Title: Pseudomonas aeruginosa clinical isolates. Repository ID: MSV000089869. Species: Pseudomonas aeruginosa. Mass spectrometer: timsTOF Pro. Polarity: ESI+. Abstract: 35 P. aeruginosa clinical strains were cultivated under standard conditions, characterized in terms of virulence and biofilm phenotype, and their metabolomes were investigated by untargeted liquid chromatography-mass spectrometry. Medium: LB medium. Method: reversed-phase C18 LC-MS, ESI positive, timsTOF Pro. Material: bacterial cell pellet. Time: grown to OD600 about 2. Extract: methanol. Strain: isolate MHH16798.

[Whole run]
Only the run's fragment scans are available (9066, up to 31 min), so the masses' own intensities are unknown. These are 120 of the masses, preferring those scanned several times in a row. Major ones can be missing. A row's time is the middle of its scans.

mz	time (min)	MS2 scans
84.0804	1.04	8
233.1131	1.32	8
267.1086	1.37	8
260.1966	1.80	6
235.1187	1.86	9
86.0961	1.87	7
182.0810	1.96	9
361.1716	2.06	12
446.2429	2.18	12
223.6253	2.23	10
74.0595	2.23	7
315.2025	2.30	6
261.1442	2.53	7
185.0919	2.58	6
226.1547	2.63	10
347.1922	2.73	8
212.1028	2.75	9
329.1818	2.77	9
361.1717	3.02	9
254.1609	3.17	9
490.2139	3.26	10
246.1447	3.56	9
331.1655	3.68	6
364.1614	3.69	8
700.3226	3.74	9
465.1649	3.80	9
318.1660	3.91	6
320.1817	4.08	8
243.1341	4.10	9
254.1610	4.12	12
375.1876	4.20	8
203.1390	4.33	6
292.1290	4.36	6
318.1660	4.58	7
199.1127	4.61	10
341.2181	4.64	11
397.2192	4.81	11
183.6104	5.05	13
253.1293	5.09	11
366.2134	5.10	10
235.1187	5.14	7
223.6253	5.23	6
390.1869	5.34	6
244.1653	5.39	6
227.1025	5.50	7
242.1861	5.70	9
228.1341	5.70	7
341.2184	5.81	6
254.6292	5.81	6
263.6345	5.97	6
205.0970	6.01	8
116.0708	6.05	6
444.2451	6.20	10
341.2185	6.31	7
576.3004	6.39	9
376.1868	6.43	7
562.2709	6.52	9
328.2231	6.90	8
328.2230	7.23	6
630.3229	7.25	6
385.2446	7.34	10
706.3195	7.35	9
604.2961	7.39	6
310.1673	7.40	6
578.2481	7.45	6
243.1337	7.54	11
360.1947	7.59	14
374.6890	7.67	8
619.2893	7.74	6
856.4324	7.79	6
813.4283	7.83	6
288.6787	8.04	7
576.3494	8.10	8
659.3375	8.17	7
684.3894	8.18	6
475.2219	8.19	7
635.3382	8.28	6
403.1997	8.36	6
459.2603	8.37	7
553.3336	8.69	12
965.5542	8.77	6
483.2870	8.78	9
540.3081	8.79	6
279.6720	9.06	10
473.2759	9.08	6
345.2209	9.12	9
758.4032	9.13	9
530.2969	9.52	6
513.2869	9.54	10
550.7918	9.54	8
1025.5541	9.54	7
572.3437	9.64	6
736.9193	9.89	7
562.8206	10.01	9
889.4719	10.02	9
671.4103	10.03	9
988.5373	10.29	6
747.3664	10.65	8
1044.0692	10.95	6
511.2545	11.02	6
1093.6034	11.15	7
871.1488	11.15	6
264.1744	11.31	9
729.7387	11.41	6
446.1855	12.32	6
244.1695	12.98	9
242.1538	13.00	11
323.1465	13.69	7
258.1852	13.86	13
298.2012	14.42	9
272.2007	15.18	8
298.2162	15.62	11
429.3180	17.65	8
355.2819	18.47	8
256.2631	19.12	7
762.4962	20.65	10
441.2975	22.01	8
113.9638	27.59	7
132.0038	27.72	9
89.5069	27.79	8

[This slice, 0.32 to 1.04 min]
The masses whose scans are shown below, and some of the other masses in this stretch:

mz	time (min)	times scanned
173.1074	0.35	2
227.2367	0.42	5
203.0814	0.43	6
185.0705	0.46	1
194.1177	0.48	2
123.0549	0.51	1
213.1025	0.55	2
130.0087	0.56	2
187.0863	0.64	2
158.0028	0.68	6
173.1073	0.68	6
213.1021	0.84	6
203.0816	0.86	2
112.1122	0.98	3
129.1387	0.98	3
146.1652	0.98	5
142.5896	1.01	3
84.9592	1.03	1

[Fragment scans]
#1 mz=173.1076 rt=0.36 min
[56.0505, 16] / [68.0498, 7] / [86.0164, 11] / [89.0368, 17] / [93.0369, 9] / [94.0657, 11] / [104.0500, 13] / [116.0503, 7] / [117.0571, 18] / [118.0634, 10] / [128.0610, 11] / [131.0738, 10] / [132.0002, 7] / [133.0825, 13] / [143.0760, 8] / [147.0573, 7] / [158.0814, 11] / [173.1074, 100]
Ion formula C11H13N2+; adduct and structure open. This scan alone may not settle the call.

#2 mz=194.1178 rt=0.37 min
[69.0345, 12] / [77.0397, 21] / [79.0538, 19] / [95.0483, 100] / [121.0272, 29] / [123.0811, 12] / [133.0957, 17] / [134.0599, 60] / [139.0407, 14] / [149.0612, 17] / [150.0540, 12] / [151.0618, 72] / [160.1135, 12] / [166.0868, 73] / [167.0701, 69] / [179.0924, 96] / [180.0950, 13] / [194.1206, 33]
C11H16NO2+; most likely C11H15NO2 as [M+H]+. No structure assigned.

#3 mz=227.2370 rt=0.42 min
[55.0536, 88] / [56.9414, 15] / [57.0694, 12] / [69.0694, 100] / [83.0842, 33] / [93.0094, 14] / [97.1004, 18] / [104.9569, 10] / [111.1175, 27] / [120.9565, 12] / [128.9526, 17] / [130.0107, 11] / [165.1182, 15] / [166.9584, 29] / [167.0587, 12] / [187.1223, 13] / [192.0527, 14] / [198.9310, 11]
C15H31O+; most likely C15H30O as [M+H]+. No structure assigned.
Assigned peaks:
  55.0536 = C4H7+ (C11H24O lost)
  57.0694 = C4H9+ (C11H22O lost)
  69.0694 = C5H9+ (C10H22O lost)
  97.1004 = C7H13+ (C8H18O lost)
  111.1175 = C8H15+ (C7H16O lost)

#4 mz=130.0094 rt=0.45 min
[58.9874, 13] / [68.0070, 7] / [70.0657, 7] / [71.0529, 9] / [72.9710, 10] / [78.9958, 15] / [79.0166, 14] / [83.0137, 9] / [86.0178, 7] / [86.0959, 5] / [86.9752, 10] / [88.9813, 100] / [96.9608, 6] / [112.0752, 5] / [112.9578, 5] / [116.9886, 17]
Unknown.

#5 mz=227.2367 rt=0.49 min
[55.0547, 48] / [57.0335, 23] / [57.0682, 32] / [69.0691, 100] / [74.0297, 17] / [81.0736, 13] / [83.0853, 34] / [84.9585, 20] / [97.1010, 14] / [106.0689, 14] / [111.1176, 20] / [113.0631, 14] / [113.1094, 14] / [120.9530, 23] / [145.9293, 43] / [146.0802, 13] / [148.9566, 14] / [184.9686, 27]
C15H31O+; most likely C15H30O as [M+H]+. No structure assigned. Some main peaks are unassigned, so the spectrum may be mixed.

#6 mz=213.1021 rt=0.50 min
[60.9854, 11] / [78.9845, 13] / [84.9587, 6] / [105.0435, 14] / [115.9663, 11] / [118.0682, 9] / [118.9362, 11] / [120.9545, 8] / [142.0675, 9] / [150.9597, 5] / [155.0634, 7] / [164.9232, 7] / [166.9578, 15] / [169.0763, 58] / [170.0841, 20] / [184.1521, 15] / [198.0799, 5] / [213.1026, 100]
Tentatively Harmine, COc1ccc2c(c1)[nH]c1c(C)nccc12 or a related isomer (C13H12N2O, [M+H]+).

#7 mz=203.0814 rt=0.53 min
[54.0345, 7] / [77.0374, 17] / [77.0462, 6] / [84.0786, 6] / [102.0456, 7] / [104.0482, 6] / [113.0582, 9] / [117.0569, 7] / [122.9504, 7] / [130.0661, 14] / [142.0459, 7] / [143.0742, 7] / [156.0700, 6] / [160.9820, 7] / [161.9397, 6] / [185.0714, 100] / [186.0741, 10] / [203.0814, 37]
Tentatively Vasicinone, O=c1c2ccccc2nc2n1CCC2O (C11H10N2O2, [M+H]+). Class: Diazanaphthalenes.
Structure candidates for C11H10N2O2 [M+H]+, most likely first:
  Vasicinone, O=c1c2ccccc2nc2n1CCC2O (0.58)
  not listed (0.42)
Assigned peaks:
  54.0345 = C3H4N+ (C8H7NO2 lost)
  130.0661 = C9H8N+ (C2H3NO2 lost)
  185.0714 = C11H9N2O+ (H2O lost)
  203.0814 = C11H11N2O2+ precursor

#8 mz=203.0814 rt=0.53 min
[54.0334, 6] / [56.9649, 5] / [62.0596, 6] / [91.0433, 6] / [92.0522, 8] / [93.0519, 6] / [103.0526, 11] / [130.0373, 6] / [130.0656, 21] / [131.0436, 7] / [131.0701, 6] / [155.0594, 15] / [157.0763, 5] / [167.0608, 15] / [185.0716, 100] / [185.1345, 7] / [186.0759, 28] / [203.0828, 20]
[M+H]+ of C11H10N2O2, probably Vasicinone, O=c1c2ccccc2nc2n1CCC2O. This scan alone may not settle the call.
Structure candidates for C11H10N2O2 [M+H]+, most likely first:
  Vasicinone, O=c1c2ccccc2nc2n1CCC2O (0.83)
  not listed (0.17)
Assigned peaks:
  54.0334 = C3H4N+ (C8H7NO2 lost)
  130.0656 = C9H8N+ (C2H3NO2 lost)
  155.0594 = C10H7N2+ (CH4O2 lost)
  157.0763 = C10H9N2+ (CH2O2 lost)
  167.0608 = C11H7N2+ (2 H2O lost)
  185.0716 = C11H9N2O+ (H2O lost)
  203.0828 = C11H11N2O2+ precursor

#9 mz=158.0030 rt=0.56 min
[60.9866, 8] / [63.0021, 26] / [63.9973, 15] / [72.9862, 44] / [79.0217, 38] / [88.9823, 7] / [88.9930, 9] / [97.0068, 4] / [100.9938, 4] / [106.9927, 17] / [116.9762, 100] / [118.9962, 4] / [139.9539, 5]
Reads as inorganic or metal-containing ion.

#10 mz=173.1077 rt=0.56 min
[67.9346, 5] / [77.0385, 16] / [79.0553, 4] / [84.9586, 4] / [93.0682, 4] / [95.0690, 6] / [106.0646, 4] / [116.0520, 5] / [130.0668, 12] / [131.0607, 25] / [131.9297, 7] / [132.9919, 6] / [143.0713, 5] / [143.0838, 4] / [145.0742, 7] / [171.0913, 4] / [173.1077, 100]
Tentative composition C11H13N2+.

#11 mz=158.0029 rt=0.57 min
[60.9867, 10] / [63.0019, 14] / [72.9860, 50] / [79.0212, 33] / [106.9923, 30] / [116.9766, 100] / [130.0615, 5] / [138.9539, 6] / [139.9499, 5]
Reads as inorganic or metal-containing ion.

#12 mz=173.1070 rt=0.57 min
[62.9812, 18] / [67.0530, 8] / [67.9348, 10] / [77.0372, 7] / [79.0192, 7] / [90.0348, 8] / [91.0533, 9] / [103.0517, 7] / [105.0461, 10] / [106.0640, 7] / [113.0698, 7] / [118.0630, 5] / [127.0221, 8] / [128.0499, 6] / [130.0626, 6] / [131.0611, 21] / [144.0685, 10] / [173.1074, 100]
Tentative composition C11H13N2+.

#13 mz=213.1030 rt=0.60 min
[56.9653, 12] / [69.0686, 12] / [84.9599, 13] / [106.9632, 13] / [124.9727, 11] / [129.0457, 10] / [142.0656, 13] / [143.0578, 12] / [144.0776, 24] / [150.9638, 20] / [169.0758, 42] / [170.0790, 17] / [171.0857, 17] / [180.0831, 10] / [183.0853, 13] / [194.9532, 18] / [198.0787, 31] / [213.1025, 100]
Ion formula C13H13N2O+; adduct and structure open. This scan alone may not settle the call.

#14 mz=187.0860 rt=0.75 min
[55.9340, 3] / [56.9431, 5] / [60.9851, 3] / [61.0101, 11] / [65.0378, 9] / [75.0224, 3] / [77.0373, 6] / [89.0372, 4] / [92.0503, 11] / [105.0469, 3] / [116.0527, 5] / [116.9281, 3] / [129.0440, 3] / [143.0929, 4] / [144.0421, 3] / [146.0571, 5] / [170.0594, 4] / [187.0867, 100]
Tentative composition C11H11N2O+.

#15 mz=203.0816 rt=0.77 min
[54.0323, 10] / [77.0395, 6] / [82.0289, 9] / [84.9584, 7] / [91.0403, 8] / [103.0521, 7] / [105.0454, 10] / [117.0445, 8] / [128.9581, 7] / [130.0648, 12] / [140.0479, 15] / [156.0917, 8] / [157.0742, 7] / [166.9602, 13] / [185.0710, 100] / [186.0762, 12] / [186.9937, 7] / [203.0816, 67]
Tentatively Vasicinone, O=c1c2ccccc2nc2n1CCC2O (C11H10N2O2, [M+H]+).
Structure candidates for C11H10N2O2 [M+H]+, most likely first:
  Vasicinone, O=c1c2ccccc2nc2n1CCC2O (0.58)
  not listed (0.42)
Assigned peaks:
  77.0395 = C6H5+ (C5H6N2O2 lost)
  82.0289 = C4H4NO+ (C7H7NO lost)
  105.0454 = C6H5N2+ (C5H6O2 lost)
  117.0445 = C7H5N2+ (C4H6O2 lost)
  130.0648 = C9H8N+ (C2H3NO2 lost)
  185.0710 = C11H9N2O+ (H2O lost)
  203.0816 = C11H11N2O2+ precursor

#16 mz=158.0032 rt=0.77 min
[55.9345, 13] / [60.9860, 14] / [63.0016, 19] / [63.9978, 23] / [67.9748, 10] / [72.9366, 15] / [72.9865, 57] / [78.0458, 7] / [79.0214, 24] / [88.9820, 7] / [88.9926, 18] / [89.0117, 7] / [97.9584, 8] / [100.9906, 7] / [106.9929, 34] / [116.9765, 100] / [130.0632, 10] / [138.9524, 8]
Reads as inorganic or metal-containing ion.

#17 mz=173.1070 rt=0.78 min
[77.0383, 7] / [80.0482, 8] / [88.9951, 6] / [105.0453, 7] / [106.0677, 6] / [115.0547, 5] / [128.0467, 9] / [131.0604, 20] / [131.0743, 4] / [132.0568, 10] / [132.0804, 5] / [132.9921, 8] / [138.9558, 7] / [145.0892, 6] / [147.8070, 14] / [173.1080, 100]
Tentative composition C11H13N2+.

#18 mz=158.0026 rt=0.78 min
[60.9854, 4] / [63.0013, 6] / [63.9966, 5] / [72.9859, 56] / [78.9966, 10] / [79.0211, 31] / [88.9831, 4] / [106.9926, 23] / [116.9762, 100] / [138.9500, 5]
Reads as inorganic or metal-containing ion.

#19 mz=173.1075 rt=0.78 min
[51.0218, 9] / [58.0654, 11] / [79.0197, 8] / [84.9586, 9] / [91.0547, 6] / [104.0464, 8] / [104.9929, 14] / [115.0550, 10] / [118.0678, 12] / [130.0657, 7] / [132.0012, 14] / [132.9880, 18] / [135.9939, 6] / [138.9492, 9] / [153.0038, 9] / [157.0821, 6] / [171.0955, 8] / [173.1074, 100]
Tentative composition C11H13N2+. This scan alone may not settle the call.

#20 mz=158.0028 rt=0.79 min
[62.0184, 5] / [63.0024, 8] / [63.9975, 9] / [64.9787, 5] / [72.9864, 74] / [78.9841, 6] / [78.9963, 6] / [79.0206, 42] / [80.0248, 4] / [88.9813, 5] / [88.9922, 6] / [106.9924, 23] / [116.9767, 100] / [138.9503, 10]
Reads as inorganic or metal-containing ion.

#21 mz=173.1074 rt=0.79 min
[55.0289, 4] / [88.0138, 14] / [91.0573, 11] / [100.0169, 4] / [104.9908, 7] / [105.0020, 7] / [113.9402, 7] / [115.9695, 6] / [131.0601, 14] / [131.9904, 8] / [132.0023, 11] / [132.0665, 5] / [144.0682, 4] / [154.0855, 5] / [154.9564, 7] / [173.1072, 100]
Ion formula C11H13N2+; adduct and structure open. This scan alone may not settle the call.

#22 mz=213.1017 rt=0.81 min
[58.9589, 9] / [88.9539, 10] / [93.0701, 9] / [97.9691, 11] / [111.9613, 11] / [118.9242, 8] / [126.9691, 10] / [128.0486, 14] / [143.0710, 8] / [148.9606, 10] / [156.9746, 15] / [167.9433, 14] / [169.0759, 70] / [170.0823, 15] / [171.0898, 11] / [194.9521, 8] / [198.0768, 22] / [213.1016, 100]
C13H13N2O+; most likely C13H12N2O as [M+H]+. No structure assigned.

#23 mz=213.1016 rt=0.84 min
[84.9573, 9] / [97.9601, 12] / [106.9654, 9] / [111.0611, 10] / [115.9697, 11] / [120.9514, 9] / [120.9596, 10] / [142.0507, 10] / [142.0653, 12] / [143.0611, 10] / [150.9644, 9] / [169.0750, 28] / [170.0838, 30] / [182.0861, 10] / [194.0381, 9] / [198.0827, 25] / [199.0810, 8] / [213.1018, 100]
C13H13N2O+; most likely C13H12N2O as [M+H]+. No structure assigned.

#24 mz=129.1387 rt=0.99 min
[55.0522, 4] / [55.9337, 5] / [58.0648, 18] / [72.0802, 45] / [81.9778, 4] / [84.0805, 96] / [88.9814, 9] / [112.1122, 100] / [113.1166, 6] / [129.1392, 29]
Ion formula C7H17N2+; adduct and structure open.
Structure candidates for C7H16N2 [M+H]+, most likely first:
  3-pyrrolidin-1-ylpropan-1-amine, NCCCN1CCCC1 (0.38)
  not listed (0.62)
Assigned peaks:
  58.0648 = C3H8N+ (C4H9N lost)
  72.0802 = C4H10N+ (C3H7N lost)
  84.0805 = C5H10N+ (C2H7N lost)
  112.1122 = C7H14N+ (NH3 lost)
  129.1392 = C7H17N2+ precursor

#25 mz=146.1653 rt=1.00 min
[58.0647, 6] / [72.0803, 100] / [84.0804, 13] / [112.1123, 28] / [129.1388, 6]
C7H19N3, seen as [M+H]+. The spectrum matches spermidine, NCCCCNCCCN (MSI level 2).
Assigned peaks:
  58.0647 = C3H8N+ (C4H12N2 lost)
  72.0803 = C4H10N+ from *CCCCN
  129.1388 = C7H17N2+ (NH3 lost)

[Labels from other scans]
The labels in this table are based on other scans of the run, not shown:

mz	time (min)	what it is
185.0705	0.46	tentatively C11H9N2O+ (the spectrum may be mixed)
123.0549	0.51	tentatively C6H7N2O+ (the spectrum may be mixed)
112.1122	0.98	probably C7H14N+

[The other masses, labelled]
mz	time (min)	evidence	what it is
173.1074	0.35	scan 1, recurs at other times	probably C11H13N2+ (perhaps background, or a peak's tail)
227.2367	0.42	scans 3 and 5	probably C15H30O [M+H]+
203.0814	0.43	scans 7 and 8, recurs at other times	likely Vasicinone, C11H10N2O2 [M+H]+ (perhaps background, or a peak's tail)
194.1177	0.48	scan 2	probably C11H15NO2 [M+H]+
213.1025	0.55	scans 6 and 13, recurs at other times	tentatively Harmine or an isomer, C13H12N2O [M+H]+ (perhaps background, or a peak's tail)
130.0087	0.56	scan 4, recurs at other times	unknown (perhaps background, or a peak's tail)
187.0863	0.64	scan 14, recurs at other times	tentatively C11H11N2O+ (perhaps background, or a peak's tail)
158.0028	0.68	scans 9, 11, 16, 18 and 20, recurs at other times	probably an inorganic or metal-containing ion (perhaps background, or a peak's tail)
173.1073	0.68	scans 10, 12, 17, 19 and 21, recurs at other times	tentatively C11H13N2+ (perhaps background, or a peak's tail)
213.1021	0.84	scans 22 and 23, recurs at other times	probably C13H12N2O [M+H]+ (perhaps background, or a peak's tail)
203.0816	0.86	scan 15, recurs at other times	tentatively Vasicinone, C11H10N2O2 [M+H]+ (perhaps background, or a peak's tail)
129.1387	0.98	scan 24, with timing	probably [M+H-NH3]+ of the molecule that gives 146.1652 (putatively spermidine)
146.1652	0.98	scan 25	putatively spermidine, C7H19N3 [M+H]+
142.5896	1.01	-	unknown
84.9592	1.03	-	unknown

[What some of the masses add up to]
- At 0.98 min, 2 masses probably come from one molecule, putatively spermidine (C7H19N3): 146.1652 [M+H]+ and 129.1387 [M+H-NH3]+.